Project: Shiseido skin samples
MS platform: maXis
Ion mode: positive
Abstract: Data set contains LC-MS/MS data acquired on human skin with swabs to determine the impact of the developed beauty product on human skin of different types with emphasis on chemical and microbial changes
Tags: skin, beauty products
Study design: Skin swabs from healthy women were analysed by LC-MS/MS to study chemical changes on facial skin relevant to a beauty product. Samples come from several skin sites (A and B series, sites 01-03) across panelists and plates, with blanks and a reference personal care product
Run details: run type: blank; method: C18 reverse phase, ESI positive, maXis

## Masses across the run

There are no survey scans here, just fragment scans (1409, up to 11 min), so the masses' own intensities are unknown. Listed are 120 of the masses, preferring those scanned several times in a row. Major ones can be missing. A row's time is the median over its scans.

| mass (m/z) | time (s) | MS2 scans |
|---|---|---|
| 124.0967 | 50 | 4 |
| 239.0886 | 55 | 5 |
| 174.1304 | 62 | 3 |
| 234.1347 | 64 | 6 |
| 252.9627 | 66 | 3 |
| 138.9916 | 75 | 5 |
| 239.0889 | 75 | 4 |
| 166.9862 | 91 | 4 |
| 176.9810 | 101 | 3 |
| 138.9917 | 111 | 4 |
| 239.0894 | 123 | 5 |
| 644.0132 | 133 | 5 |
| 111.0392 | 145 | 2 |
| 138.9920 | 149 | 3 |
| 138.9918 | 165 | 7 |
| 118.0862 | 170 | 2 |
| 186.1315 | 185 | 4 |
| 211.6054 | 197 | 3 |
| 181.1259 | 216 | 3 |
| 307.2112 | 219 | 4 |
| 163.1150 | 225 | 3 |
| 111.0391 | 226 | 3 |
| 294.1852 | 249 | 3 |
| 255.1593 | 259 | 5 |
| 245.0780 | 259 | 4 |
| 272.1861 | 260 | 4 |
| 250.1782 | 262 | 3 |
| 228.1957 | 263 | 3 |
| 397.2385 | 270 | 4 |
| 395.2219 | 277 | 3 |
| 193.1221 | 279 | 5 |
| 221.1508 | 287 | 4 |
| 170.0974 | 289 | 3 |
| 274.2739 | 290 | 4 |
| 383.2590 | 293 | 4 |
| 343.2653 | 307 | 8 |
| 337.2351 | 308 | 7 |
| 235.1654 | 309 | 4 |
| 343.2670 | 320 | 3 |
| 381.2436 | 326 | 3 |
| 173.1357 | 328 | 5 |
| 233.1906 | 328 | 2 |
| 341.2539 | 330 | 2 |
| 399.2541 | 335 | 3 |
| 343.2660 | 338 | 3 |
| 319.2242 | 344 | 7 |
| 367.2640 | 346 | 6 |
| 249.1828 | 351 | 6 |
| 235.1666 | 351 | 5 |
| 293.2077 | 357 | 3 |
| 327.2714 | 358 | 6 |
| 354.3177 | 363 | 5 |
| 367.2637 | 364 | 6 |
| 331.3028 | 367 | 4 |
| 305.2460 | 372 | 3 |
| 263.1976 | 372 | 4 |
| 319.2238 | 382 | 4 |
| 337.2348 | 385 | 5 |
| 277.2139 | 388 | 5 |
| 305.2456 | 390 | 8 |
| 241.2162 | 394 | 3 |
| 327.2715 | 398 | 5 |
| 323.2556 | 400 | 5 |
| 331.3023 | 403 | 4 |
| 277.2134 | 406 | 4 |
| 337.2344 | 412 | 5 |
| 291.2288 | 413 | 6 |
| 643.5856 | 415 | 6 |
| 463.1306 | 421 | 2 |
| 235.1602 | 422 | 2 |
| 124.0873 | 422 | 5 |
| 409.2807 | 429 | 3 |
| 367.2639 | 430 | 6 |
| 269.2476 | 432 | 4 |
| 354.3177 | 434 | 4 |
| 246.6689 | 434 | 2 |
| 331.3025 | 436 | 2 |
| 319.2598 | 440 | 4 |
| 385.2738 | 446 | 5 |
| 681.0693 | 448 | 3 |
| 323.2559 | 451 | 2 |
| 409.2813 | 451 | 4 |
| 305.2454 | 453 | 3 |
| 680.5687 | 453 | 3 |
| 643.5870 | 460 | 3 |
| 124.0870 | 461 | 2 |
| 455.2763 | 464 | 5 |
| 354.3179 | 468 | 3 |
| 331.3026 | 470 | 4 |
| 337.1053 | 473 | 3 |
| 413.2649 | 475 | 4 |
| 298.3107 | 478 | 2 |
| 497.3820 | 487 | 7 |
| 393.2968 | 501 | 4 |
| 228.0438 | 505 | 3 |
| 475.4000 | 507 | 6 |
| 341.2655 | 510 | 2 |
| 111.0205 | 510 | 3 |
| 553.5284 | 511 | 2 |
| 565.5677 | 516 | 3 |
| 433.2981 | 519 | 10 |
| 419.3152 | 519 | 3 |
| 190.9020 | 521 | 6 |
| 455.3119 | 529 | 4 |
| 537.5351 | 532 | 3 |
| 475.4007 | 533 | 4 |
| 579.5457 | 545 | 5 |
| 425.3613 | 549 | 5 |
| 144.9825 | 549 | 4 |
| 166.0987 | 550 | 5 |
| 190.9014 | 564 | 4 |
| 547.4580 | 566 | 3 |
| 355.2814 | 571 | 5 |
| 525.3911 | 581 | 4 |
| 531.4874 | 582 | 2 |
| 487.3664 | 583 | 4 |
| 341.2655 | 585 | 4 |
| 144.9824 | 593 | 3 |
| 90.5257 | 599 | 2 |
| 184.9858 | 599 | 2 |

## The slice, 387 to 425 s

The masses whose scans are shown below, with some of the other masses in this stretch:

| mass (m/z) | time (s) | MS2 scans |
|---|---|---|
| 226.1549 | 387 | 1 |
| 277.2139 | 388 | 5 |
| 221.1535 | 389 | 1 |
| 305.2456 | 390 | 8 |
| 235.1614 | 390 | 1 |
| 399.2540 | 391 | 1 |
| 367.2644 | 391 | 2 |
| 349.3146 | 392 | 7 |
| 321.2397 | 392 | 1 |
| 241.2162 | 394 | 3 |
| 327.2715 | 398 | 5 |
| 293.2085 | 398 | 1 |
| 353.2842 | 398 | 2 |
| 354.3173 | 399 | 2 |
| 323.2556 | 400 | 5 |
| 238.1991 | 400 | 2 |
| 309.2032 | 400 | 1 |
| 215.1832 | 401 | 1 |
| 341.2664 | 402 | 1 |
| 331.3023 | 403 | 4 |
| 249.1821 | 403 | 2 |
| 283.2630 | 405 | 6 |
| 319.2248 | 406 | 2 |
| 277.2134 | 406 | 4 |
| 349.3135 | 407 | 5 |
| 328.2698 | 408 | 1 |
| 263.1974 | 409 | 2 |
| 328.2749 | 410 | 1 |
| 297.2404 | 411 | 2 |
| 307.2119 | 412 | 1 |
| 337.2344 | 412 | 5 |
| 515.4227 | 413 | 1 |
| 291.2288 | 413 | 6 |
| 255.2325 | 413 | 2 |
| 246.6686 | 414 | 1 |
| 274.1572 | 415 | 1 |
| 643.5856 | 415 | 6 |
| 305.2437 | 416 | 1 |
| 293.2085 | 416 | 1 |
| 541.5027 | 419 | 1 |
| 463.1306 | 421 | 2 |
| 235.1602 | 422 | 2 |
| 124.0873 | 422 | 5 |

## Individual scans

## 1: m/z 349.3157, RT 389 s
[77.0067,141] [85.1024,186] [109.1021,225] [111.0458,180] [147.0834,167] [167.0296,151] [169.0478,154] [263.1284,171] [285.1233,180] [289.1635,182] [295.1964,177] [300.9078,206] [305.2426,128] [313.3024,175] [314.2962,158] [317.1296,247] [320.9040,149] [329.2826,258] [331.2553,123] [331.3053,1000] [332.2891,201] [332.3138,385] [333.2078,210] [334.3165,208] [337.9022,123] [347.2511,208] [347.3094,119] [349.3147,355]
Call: Losses from the precursor: NH3 to 332.2891, H2O to 331.3053. Small ions: 111.0458 C6H7O2+, 109.1021 C8H13+, 85.1024 C6H13+.

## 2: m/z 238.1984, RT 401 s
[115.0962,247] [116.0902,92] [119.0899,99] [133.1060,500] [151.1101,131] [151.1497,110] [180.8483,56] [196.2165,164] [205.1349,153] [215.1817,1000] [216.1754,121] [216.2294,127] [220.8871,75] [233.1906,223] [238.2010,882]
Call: Small ions: 115.0962 C4H11N4+.

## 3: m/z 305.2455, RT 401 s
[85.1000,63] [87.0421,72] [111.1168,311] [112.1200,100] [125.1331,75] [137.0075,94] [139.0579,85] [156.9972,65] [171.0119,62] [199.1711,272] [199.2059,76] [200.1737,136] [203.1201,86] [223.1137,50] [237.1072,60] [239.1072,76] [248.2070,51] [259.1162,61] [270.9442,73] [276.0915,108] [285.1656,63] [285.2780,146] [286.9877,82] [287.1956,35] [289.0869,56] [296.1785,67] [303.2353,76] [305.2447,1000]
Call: Tentative composition C18H34NaO2+. This ion alone may not settle the call.

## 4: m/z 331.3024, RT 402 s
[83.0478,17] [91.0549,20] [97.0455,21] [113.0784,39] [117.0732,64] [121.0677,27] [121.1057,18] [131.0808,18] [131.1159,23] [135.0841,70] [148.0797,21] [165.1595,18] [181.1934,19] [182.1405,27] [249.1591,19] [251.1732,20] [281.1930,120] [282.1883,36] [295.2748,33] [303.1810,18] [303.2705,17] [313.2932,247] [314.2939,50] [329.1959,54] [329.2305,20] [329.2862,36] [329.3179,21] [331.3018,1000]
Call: Losses from the precursor: H2O to 313.2932.

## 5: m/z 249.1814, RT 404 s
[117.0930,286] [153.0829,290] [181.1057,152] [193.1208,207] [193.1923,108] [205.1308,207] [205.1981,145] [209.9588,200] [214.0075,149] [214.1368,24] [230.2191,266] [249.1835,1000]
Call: Losses from the precursor: C4H8 to 193.1208. Small ions: 117.0930 C6H13O2+.

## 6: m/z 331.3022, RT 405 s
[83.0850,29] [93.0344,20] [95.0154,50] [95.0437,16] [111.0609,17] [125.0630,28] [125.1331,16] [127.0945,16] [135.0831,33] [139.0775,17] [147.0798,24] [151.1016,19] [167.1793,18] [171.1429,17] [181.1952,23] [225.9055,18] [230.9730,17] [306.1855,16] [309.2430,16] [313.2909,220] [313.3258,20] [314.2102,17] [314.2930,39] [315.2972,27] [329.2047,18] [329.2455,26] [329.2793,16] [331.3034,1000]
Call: Ranked ion formulas (unconfirmed): C23H39O+, score 0.62. Under C23H39O+: assigned product ions: 313.2909 C23H37+, 181.1952 C13H25+, 167.1793 C12H23+, 147.0798 C10H11O+, 125.1331 C9H17+, 93.0344 C6H5O+, 83.0850 C6H11+. Losses from the precursor: H2O to 313.2909.

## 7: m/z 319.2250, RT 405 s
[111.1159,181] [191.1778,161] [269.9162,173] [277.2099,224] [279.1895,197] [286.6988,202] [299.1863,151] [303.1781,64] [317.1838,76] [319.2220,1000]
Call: Composition C18H32NaO3+; not identified further. This ion alone may not settle the call.

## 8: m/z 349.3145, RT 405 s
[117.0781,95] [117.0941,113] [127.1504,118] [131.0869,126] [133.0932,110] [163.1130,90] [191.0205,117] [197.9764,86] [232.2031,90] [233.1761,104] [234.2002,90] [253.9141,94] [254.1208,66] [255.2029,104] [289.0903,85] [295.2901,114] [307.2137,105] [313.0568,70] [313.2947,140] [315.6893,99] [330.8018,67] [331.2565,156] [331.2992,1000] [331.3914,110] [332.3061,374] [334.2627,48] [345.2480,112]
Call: Ranked ion formulas (unconfirmed): C23H41O2+, score 0.11. Losses from the precursor: 2 H2O to 313.2947.

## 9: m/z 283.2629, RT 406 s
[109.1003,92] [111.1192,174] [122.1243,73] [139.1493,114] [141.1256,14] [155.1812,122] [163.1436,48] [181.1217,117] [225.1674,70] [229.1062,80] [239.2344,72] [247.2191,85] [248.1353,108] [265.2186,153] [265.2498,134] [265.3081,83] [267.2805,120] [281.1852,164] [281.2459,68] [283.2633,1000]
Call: Composition C18H35O2+; not identified further. This scan alone may not settle the call.

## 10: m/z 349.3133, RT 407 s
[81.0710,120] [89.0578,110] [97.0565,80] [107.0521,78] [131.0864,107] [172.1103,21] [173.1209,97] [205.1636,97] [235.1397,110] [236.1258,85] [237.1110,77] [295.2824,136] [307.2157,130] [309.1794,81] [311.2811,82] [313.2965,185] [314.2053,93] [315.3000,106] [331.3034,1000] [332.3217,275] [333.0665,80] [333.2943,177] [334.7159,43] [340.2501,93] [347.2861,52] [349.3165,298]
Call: Ranked ion formulas (unconfirmed): C23H41O2+, score 0.37. Losses from the precursor: H2O to 331.3034, 3 H2O to 295.2824. Small ions: 81.0710 C6H9+.

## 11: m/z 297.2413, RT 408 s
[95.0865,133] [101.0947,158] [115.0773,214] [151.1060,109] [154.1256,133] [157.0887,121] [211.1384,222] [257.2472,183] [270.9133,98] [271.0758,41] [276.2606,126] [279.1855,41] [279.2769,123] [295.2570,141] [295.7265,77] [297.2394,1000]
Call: Tentative composition C18H33O3+. This scan alone may not settle the call.

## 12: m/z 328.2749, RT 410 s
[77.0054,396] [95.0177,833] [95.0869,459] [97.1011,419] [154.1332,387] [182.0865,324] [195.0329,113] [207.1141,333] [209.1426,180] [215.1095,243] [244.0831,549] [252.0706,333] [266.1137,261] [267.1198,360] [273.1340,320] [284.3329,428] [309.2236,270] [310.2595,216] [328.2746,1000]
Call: Small ions: 97.1011 C7H13+, 95.0869 C7H11+.

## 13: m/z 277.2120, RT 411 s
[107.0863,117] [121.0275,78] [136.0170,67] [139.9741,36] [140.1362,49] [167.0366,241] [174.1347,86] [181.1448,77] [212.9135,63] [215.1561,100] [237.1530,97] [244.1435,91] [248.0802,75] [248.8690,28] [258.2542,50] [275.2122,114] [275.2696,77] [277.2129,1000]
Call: Tentative composition C16H30NaO2+. This ion alone may not settle the call.

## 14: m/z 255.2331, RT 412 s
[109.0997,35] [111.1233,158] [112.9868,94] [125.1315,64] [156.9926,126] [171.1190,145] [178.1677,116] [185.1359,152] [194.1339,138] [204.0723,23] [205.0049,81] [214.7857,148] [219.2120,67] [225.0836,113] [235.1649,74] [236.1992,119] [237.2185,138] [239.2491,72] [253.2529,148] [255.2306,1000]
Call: Tentative composition C16H31O2+. This scan alone may not settle the call. Much of the strong signal is not assigned to this ion.

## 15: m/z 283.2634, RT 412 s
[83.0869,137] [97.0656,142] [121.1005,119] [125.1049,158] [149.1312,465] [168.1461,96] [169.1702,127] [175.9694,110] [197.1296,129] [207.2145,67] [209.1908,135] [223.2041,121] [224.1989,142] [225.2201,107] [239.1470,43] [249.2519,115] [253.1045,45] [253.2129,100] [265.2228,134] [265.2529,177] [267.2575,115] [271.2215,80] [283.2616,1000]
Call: Tentative composition C18H35O2+. Estimated probability 0.72.
Assigned peaks: 83.0869: C6H11+ | 97.0656: C6H9O+ | 121.1005: C9H13+ | 149.1312: C11H17+ | 209.1908: C14H25O+ (loss of C4H10O) | 223.2041: C15H27O+ (loss of C3H8O) | 225.2201: C15H29O+ (loss of C3H6O) | 265.2529: C18H33O+ (loss of H2O) | 283.2616: C18H35O2+ (precursor)

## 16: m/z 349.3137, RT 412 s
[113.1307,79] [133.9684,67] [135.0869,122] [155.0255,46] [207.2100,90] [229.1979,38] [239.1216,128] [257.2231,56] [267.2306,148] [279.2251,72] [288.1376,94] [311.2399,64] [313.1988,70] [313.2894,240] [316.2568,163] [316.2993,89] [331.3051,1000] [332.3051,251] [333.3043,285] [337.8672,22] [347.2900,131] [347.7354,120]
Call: Losses from the precursor: H2O to 331.3051. Small ions: 113.1307 C8H17+.

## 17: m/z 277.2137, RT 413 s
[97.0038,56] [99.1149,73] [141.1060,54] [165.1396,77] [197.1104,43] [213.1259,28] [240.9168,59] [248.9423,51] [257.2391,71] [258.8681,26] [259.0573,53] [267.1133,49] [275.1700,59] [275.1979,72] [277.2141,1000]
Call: Tentative composition C18H29O2+. This scan alone may not settle the call.

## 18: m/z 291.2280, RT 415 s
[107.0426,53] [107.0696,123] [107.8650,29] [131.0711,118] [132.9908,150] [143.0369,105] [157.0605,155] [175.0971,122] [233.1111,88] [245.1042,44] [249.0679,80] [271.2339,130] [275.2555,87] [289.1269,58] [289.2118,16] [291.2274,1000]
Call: Tentative composition C17H32NaO2+. This ion alone may not settle the call.

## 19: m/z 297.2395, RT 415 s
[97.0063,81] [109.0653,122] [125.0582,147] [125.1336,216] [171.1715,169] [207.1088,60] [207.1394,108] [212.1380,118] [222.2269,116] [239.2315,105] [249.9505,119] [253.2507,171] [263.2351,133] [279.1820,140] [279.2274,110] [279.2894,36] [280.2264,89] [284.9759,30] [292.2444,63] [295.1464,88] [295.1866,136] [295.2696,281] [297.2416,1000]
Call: Tentative composition C18H33O3+. This scan alone may not settle the call.

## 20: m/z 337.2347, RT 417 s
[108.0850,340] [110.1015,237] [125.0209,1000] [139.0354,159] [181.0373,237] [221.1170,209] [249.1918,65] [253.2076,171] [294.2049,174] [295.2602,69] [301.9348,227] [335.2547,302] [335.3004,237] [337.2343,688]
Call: Tentative composition C18H34NaO4+. This ion alone may not settle the call.

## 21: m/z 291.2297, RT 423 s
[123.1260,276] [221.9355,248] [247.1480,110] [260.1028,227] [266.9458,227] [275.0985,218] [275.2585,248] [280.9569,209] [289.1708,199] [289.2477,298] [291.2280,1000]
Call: Tentative composition C17H32NaO2+. This ion alone may not settle the call. Much of the strong signal is not assigned to this ion.

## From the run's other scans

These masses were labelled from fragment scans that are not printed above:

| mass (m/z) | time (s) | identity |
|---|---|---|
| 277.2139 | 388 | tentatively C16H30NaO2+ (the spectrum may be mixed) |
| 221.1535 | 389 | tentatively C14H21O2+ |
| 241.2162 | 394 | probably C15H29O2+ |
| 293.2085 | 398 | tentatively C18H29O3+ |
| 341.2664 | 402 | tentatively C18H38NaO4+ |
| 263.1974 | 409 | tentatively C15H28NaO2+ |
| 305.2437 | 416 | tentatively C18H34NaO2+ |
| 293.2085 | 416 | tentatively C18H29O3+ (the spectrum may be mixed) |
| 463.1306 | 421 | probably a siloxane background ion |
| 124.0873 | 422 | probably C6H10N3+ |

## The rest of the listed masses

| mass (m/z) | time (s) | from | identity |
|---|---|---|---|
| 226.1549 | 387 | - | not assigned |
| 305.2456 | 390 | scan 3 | tentatively C18H34NaO2+ |
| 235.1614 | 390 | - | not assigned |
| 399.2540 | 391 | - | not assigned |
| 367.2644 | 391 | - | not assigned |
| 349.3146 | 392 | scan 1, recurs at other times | not assigned (perhaps background, or a peak's tail) |
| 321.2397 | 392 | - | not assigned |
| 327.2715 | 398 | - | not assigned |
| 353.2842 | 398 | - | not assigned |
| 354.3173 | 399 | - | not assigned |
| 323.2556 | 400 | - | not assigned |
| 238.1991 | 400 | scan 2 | not assigned |
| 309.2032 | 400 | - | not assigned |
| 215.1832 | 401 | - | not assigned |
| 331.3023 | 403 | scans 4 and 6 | not assigned |
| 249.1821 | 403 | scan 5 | not assigned |
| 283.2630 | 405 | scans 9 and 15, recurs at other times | probably C18H35O2+ (perhaps background, or a peak's tail) |
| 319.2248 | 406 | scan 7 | probably C18H32NaO3+ |
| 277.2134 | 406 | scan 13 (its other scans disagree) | tentatively C16H30NaO2+ |
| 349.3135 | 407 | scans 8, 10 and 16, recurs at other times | not assigned (perhaps background, or a peak's tail) |
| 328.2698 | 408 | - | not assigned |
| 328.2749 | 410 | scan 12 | not assigned |
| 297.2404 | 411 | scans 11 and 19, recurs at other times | tentatively C18H33O3+ (perhaps background, or a peak's tail) |
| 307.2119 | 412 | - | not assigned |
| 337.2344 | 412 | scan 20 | tentatively C18H34NaO4+ |
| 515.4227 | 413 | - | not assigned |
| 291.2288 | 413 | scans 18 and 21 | tentatively C17H32NaO2+ |
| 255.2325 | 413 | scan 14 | tentatively C16H31O2+ (the spectrum may be mixed) |
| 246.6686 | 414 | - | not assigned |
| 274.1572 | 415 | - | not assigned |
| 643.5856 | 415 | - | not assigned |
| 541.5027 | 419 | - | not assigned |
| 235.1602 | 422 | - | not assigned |